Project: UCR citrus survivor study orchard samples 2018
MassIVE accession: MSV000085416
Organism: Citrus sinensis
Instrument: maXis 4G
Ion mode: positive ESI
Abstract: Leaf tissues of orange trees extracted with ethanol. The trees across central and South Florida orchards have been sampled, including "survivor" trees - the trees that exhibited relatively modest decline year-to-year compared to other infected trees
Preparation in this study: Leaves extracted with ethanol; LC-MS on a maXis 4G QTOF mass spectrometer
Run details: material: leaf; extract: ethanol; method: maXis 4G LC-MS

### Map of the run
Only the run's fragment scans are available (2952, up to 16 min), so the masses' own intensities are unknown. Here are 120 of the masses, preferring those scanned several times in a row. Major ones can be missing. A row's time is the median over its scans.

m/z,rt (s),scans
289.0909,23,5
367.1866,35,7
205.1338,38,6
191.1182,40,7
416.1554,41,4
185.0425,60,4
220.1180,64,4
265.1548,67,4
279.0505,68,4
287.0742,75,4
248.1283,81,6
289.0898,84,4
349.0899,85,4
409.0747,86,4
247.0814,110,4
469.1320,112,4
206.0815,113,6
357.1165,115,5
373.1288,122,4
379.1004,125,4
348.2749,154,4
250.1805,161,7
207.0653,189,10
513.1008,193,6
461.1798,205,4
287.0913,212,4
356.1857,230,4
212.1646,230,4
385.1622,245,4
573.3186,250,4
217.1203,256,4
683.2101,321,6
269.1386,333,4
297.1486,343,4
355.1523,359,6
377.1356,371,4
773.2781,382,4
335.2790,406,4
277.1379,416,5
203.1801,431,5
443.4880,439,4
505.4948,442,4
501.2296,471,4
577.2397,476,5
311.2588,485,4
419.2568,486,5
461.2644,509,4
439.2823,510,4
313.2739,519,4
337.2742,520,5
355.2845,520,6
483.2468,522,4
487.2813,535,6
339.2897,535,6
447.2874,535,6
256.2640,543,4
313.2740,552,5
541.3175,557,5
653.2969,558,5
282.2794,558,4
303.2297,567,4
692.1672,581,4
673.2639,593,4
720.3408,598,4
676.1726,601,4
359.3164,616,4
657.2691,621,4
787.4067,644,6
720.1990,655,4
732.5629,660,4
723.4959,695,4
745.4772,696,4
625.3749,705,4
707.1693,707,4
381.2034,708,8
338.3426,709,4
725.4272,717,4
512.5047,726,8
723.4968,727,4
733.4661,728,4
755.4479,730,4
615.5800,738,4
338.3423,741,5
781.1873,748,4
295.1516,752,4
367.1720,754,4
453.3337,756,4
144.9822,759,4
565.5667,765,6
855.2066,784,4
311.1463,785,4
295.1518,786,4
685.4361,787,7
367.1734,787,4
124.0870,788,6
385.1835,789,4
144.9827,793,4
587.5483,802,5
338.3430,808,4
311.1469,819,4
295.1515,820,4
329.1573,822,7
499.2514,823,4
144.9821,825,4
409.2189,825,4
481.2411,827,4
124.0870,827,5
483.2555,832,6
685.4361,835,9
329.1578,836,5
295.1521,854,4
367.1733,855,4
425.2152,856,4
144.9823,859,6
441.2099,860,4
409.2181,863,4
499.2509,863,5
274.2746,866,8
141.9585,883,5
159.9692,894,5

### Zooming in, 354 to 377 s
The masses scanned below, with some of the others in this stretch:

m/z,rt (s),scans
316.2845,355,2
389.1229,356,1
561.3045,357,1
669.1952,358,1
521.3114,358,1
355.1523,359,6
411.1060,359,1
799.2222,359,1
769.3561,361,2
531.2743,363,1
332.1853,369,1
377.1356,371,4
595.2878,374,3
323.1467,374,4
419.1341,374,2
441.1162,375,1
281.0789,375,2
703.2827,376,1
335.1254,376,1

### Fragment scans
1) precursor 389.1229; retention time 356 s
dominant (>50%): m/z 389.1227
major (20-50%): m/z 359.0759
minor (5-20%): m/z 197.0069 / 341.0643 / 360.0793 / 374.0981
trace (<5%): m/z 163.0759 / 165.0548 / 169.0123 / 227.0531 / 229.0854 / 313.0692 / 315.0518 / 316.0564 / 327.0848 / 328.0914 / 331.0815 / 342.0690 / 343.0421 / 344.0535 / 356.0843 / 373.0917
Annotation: Formula C20H20O8, ion [M+H]+. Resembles 5-Demethylnobiletin (COc1ccc(-c2cc(=O)c3c(O)c(OC)c(OC)c(OC)c3o2)cc1OC) but not peak for peak; possibly an isomer.
Peak formulas, by exact mass:
389.1227 = C20H21O8+ (precursor)
374.0981 = C19H18O8+•
373.0917 = C19H17O8+ (CH4 lost)
359.0759 = C18H15O8+ (C2H6 lost)
341.0643 = C18H13O7+
331.0815 = C17H15O7+ (C3H6O lost)
327.0848 = C18H15O6+ (C2H6O2 lost)
313.0692 = C17H13O6+ (C3H8O2 lost)
169.0123 = C7H5O5+
165.0548 = C9H9O3+
163.0759 = C10H11O2+

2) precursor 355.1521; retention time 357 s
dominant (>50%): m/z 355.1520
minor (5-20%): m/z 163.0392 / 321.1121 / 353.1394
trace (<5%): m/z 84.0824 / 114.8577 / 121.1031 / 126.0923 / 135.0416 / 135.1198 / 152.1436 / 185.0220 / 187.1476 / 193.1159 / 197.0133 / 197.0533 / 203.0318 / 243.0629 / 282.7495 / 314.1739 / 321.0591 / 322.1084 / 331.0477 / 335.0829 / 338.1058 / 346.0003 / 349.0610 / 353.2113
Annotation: Best ion formula, uncertain: C19H24NaO5+.

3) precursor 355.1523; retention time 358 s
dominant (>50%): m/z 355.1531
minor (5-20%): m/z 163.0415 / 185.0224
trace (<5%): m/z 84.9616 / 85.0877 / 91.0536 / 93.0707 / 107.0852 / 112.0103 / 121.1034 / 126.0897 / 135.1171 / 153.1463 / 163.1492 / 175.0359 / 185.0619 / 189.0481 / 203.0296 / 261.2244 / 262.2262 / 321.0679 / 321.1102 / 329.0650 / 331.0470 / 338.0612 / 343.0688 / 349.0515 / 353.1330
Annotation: By mass alone: 135.1171 C10H15+, 107.0852 C8H11+, 91.0536 C7H7+.

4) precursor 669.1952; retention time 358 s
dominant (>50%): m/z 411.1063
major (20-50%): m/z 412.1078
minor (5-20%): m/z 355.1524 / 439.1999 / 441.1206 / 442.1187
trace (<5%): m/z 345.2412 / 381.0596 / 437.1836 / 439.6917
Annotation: Best ion formula, uncertain: C34H33N6O5S2+.

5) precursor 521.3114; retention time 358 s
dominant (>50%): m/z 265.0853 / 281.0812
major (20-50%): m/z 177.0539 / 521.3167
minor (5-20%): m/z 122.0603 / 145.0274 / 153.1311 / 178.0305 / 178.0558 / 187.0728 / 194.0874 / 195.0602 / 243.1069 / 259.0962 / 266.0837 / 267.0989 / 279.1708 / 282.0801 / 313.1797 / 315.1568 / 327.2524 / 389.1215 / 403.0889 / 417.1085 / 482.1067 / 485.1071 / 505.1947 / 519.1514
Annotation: Best ion formula, uncertain: C29H45O8+. A better scan would help confirm this.
Peak formulas, by exact mass:
327.2524 = C19H35O4+
313.1797 = C20H25O3+
281.0812 = C17H13O4+
265.0853 = C17H13O3+
259.0962 = C15H15O4+
243.1069 = C8H19O8+
177.0539 = C10H9O3+
145.0274 = C9H5O2+

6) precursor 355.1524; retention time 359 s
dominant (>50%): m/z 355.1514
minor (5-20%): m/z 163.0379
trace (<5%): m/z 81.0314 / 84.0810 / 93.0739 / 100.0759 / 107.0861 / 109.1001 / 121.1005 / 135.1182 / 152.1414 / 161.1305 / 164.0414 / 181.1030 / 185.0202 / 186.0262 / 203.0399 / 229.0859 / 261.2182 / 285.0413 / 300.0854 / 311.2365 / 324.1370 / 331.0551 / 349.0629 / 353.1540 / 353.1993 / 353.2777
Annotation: By mass alone: 121.1005 C9H13+, 107.0861 C8H11+, 100.0759 C5H10NO+, 84.0810 C5H10N+.

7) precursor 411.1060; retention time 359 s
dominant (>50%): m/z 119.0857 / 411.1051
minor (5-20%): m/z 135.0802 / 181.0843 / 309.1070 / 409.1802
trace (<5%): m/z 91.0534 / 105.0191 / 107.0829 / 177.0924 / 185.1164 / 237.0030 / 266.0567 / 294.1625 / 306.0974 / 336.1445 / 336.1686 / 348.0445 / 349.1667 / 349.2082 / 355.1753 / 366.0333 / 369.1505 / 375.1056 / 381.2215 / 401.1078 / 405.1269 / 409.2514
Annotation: Elutes with scan 1, and together they fit one molecule, C20H20O8, as [M+H]+ there and [M+Na]+ here. That would make the ion C20H20NaO8+.
Peak formulas, by exact mass:
411.1051 = C20H20NaO8+ (precursor)
181.0843 = C8H14NaO3+
135.0802 = C9H11O+
119.0857 = C9H11+
105.0191 = C3H5O4+
91.0534 = C7H7+

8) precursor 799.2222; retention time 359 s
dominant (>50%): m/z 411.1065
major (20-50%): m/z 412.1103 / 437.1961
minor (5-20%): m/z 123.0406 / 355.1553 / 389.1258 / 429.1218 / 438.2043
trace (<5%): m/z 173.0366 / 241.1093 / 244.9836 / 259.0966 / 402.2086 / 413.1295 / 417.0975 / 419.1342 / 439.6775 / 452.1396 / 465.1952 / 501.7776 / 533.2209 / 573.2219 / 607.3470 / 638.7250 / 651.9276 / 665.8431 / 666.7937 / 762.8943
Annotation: Comes out with scan 1, and the two masses fit one molecule, C20H20O8, as [M+H]+ there and [2M+Na]+ here. That would make the ion C40H40NaO16+.
Peak formulas, by exact mass:
573.2219 = C35H34NaO6+
437.1961 = C26H29O6+
355.1553 = C21H23O5+
259.0966 = C15H15O4+
123.0406 = C5H8NaO2+

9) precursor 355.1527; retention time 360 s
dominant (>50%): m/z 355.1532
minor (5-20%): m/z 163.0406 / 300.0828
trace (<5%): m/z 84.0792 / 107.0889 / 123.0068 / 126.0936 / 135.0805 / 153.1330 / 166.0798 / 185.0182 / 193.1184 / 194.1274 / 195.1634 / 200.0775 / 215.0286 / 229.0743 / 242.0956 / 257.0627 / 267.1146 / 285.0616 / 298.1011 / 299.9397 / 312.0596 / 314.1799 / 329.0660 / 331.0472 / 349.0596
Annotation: By mass alone: 135.0805 C9H11O+.

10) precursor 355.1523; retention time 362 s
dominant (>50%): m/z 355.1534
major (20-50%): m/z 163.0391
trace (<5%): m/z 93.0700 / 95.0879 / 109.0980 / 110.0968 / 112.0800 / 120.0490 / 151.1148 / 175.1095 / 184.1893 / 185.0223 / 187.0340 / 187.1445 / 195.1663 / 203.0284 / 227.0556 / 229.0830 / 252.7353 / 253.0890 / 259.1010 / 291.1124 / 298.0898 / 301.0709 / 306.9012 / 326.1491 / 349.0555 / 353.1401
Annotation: Best ion formula, uncertain: C19H24NaO5+.
Peak formulas, by exact mass:
355.1534 = C19H24NaO5+ (precursor)
229.0830 = C12H14NaO3+
175.1095 = C10H16NaO+
163.0391 = C9H7O3+
93.0700 = C7H9+

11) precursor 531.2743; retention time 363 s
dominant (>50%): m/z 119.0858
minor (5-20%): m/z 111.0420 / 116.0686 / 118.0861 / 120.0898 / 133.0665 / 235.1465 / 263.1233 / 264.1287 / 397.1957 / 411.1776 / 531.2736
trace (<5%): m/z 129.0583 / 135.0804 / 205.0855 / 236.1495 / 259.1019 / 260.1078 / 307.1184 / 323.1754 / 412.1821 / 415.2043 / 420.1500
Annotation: By mass alone: 119.0858 C9H11+, 118.0861 C5H12NO2+.

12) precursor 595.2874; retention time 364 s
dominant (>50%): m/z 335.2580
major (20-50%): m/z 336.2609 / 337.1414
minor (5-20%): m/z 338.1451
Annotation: Tentatively the lipid LPI 18:3 (C27H47O12P, [M+H]+). A better scan would help confirm this.
Peak formulas, by exact mass:
337.1414 = C14H26O7P+
335.2580 = C21H35O3+

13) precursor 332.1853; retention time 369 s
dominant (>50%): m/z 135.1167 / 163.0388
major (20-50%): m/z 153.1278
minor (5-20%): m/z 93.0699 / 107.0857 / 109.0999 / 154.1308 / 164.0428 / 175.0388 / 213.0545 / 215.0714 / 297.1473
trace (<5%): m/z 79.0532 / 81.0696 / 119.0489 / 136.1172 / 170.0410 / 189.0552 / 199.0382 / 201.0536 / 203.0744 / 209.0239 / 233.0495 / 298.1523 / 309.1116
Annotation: C19H26NO4+; most likely C19H22O4 as [M+NH4]+. No structure assigned.
Peak formulas, by exact mass:
297.1473 = C19H21O3+ (H2O + NH3 lost)
189.0552 = C11H9O3+
175.0388 = C10H7O3+
163.0388 = C9H7O3+
153.1278 = C10H17O+
135.1167 = C10H15+
107.0857 = C8H11+
93.0699 = C7H9+
81.0696 = C6H9+
Chance of each structure for C19H22O4 [M+NH4]+:
CC(=CCOc1ccc2ccc(=O)oc2c1)CCC1OC1(C)C (0.10)
C=C(C)C(O)CCC(C)=CCOc1ccc2ccc(=O)oc2c1 (0.03)
something else (0.87)

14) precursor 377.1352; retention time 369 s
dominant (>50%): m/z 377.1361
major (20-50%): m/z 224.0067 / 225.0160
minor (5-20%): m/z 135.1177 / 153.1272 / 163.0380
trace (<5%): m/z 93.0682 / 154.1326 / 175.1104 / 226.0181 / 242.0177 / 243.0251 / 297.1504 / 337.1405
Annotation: C21H22NaO5+; most likely C21H22O5 as [M+Na]+. No structure assigned.
Peak formulas, by exact mass:
377.1361 = C21H22NaO5+ (precursor)
243.0251 = C11H8NaO5+
225.0160 = C11H6NaO4+
163.0380 = C9H7O3+
153.1272 = C10H17O+
135.1177 = C10H15+
Chance of each structure for C21H22O5 [M+Na]+:
CC(=CCOc1c2occc2cc2ccc(=O)oc12)CCC1OC1(C)C (0.07)
Epoxybergamottin, CC(=CCOc1c2ccoc2cc2oc(=O)ccc12)CCC1OC1(C)C (0.07)
Lansiumarin C, C=C(C)C(O)CCC(C)=CCOc1c2occc2cc2ccc(=O)oc12 (0.05)
CC(=CCOc1c2occc2cc2ccc(=O)oc12)CCCC1(C)CO1 (0.03)
CC=C(COc1c2ccoc2cc2oc(=O)ccc12)CC(O)C=C(C)C (0.03)
something else (0.75)

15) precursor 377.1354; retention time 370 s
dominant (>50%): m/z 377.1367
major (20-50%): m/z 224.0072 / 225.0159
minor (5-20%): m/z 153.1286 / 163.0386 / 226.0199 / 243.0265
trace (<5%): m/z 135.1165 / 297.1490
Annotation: C21H22NaO5+; most likely C21H22O5 as [M+Na]+. No structure assigned.
Peak formulas, by exact mass:
377.1367 = C21H22NaO5+ (precursor)
297.1490 = C19H21O3+ (C2HNaO2 lost)
243.0265 = C11H8NaO5+
225.0159 = C11H6NaO4+
163.0386 = C9H7O3+
135.1165 = C10H15+
Chance of each structure for C21H22O5 [M+Na]+:
CC(=CCOc1c2occc2cc2ccc(=O)oc12)CCC1OC1(C)C (0.07)
Epoxybergamottin, CC(=CCOc1c2ccoc2cc2oc(=O)ccc12)CCC1OC1(C)C (0.07)
Lansiumarin C, C=C(C)C(O)CCC(C)=CCOc1c2occc2cc2ccc(=O)oc12 (0.05)
CC(=CCOc1c2occc2cc2ccc(=O)oc12)CCCC1(C)CO1 (0.03)
CC=C(COc1c2ccoc2cc2oc(=O)ccc12)CC(O)C=C(C)C (0.03)
something else (0.75)

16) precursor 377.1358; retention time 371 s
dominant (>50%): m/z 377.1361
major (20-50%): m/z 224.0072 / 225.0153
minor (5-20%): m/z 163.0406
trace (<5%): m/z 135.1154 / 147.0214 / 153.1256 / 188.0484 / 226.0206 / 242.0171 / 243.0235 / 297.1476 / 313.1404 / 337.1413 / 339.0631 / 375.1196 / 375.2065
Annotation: C21H22NaO5+; most likely C21H22O5 as [M+Na]+. No structure assigned.
Peak formulas, by exact mass:
377.1361 = C21H22NaO5+ (precursor)
297.1476 = C19H21O3+ (C2HNaO2 lost)
225.0153 = C11H6NaO4+
Chance of each structure for C21H22O5 [M+Na]+:
CC(=CCOc1c2occc2cc2ccc(=O)oc12)CCC1OC1(C)C (0.07)
Epoxybergamottin, CC(=CCOc1c2ccoc2cc2oc(=O)ccc12)CCC1OC1(C)C (0.07)
Lansiumarin C, C=C(C)C(O)CCC(C)=CCOc1c2occc2cc2ccc(=O)oc12 (0.05)
CC(=CCOc1c2occc2cc2ccc(=O)oc12)CCCC1(C)CO1 (0.03)
CC=C(COc1c2ccoc2cc2oc(=O)ccc12)CC(O)C=C(C)C (0.03)
something else (0.75)

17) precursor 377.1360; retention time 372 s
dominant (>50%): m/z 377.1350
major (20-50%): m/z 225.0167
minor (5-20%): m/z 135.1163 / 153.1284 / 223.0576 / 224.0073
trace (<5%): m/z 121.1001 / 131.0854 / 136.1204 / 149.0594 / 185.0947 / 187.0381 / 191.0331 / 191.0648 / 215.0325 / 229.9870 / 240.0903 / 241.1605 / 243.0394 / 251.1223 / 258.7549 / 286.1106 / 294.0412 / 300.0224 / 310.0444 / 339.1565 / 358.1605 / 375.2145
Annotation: C21H22NaO5+; most likely C21H22O5 as [M+Na]+. No structure assigned.
Peak formulas, by exact mass:
377.1350 = C21H22NaO5+ (precursor)
225.0167 = C11H6NaO4+
223.0576 = C9H12NaO5+
191.0331 = C10H7O4+
187.0381 = C11H7O3+
149.0594 = C9H9O2+
135.1163 = C10H15+
131.0854 = C10H11+
121.1001 = C9H13+
Chance of each structure for C21H22O5 [M+Na]+:
Epoxybergamottin, CC(=CCOc1c2ccoc2cc2oc(=O)ccc12)CCC1OC1(C)C (0.14)
CC(=CCOc1c2occc2cc2ccc(=O)oc12)CCCC1(C)CO1 (0.10)
Notopterol, CC(C)=CC(O)CC(C)=CCOc1c2ccoc2cc2oc(=O)ccc12 (0.07)
CC(=CCOc1c2ccoc2cc2oc(=O)ccc12)CC=CC(C)(C)O (0.04)
CC(=CCOc1c2occc2cc2ccc(=O)oc12)CC=CC(C)(C)O (0.04)
something else (0.61)

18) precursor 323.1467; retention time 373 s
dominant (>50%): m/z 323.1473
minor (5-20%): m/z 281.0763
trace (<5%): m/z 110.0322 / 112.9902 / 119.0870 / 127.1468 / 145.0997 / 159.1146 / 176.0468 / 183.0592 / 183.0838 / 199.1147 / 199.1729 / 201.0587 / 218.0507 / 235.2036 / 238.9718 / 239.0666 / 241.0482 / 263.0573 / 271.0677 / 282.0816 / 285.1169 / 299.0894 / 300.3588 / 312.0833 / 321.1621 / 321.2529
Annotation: Not annotated.

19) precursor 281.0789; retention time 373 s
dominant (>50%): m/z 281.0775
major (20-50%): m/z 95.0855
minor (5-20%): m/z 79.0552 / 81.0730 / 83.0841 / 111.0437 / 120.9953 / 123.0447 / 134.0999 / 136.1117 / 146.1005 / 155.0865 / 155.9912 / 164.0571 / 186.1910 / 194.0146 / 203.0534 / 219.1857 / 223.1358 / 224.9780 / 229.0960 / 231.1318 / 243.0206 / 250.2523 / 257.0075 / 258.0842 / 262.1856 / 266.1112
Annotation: Best ion formula, uncertain: C15H14NaO4+. A better scan would help confirm this.

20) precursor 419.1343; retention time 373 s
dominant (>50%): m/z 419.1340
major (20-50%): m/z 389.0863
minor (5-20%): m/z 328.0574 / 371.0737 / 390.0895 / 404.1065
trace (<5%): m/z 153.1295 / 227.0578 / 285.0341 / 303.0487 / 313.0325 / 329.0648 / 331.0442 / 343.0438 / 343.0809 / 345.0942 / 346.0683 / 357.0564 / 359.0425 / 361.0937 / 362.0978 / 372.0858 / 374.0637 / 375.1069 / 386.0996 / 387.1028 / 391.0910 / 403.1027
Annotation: [M+H]+ of C21H22O9; a weak lead is 7-Hydroxy-3,3',4',5,6,8-hexamethoxyflavone, COc1ccc(-c2oc3c(OC)c(O)c(OC)c(OC)c3c(=O)c2OC)cc1OC or something close to it. Class: Flavonoids.
Peak formulas, by exact mass:
419.1340 = C21H23O9+ (precursor)
403.1027 = C20H19O9+ (CH4 lost)
389.0863 = C19H17O9+ (C2H6 lost)
375.1069 = C19H19O8+ (C2H4O lost)
346.0683 = C17H14O8+•
343.0809 = C18H15O7+ (C3H8O2 lost)
331.0442 = C16H11O8+ (C5H12O lost)
329.0648 = C17H13O7+ (C4H10O2 lost)
328.0574 = C17H12O7+•
303.0487 = C15H11O7+

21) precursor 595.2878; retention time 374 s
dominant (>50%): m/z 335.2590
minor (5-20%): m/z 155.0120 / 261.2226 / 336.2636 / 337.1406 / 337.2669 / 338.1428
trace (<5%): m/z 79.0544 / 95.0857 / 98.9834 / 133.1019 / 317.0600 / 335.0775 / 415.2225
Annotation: Likely the lipid LPI 18:3 (C27H47O12P, [M+H]+).
Peak formulas, by exact mass:
415.2225 = C21H36O6P+
337.1406 = C14H26O7P+
335.2590 = C21H35O3+
95.0857 = C7H11+

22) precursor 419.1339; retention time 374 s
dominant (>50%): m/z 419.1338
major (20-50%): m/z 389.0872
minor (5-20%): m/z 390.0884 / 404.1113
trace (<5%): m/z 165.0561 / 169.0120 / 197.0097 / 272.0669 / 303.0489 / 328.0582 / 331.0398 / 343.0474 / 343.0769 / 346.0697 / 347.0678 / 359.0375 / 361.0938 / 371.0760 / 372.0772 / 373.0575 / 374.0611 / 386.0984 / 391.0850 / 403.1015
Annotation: [M+H]+ of C21H22O9; a weak lead is 7-Hydroxy-3,3',4',5,6,8-hexamethoxyflavone, COc1ccc(-c2oc3c(OC)c(O)c(OC)c(OC)c3c(=O)c2OC)cc1OC or something close to it.
Peak formulas, by exact mass:
419.1338 = C21H23O9+ (precursor)
404.1113 = C20H20O9+•
403.1015 = C20H19O9+ (CH4 lost)
389.0872 = C19H17O9+ (C2H6 lost)
371.0760 = C19H15O8+
328.0582 = C17H12O7+•
303.0489 = C15H11O7+

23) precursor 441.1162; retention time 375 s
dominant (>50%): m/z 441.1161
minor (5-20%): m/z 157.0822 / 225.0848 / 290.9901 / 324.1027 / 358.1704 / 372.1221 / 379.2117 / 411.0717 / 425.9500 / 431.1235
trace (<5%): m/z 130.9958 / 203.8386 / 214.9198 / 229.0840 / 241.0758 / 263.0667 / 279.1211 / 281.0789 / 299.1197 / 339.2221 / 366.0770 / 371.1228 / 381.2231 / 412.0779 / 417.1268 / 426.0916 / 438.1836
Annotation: Comes out with scan 20, and together they fit one molecule, C21H22O9, as [M+H]+ there and [M+Na]+ here. The ion is then C21H22NaO9+.

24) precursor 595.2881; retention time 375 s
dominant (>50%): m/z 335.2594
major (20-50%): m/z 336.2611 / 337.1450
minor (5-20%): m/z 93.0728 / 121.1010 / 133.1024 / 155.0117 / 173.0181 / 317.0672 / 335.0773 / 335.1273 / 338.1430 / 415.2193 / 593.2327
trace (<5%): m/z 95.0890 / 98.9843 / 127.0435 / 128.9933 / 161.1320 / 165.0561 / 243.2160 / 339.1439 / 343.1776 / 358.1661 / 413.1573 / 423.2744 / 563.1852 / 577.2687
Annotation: Likely the lipid LPI 18:3 (C27H47O12P, [M+H]+). A better scan would help confirm this.
Peak formulas, by exact mass:
413.1573 = C16H30O10P+
335.2594 = C21H35O3+
161.1320 = C12H17+
121.1010 = C9H13+

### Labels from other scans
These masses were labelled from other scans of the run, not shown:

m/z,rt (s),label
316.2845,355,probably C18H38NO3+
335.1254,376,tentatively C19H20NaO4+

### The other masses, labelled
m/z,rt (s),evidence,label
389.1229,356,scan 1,"tentatively 5-Demethylnobiletin or an isomer, C20H20O8 [M+H]+"
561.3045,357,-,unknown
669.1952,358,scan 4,tentatively C34H33N6O5S2+
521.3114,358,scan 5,tentatively C29H45O8+
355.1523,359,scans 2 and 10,tentatively C19H24NaO5+
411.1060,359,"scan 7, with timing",probably [M+Na]+ of the molecule that gives 389.1229 (tentatively 5-Demethylnobiletin or an isomer)
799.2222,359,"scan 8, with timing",probably [2M+Na]+ of the molecule that gives 389.1229 (tentatively 5-Demethylnobiletin or an isomer)
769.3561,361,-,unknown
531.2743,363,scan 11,unknown
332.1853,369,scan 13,probably C19H22O4 [M+NH4]+
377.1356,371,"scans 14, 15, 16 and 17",probably C21H22O5 [M+Na]+
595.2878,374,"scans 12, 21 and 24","likely LPI 18:3, C27H47O12P [M+H]+"
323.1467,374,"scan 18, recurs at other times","unknown (perhaps background, or a peak's tail)"
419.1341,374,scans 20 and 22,"tentatively 7-Hydroxy-3,3',4',5,6,8-hexamethoxyflavone or an isomer, C21H22O9 [M+H]+"
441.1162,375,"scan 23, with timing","probably [M+Na]+ of the molecule that gives 419.1341 (tentatively 7-Hydroxy-3,3',4',5,6,8-hexamethoxyflavone or an isomer)"
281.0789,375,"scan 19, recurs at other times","tentatively C15H14NaO4+ (perhaps background, or a peak's tail)"
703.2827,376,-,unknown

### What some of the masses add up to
- At 356 s, 3 masses probably come from one molecule, tentatively 5-Demethylnobiletin or an isomer (C20H20O8): 389.1229 [M+H]+, 411.1060 [M+Na]+ and 799.2222 [2M+Na]+.
- At 374 s, 2 masses probably come from one molecule, tentatively 7-Hydroxy-3,3',4',5,6,8-hexamethoxyflavone or an isomer (C21H22O9): 419.1341 [M+H]+ and 441.1162 [M+Na]+.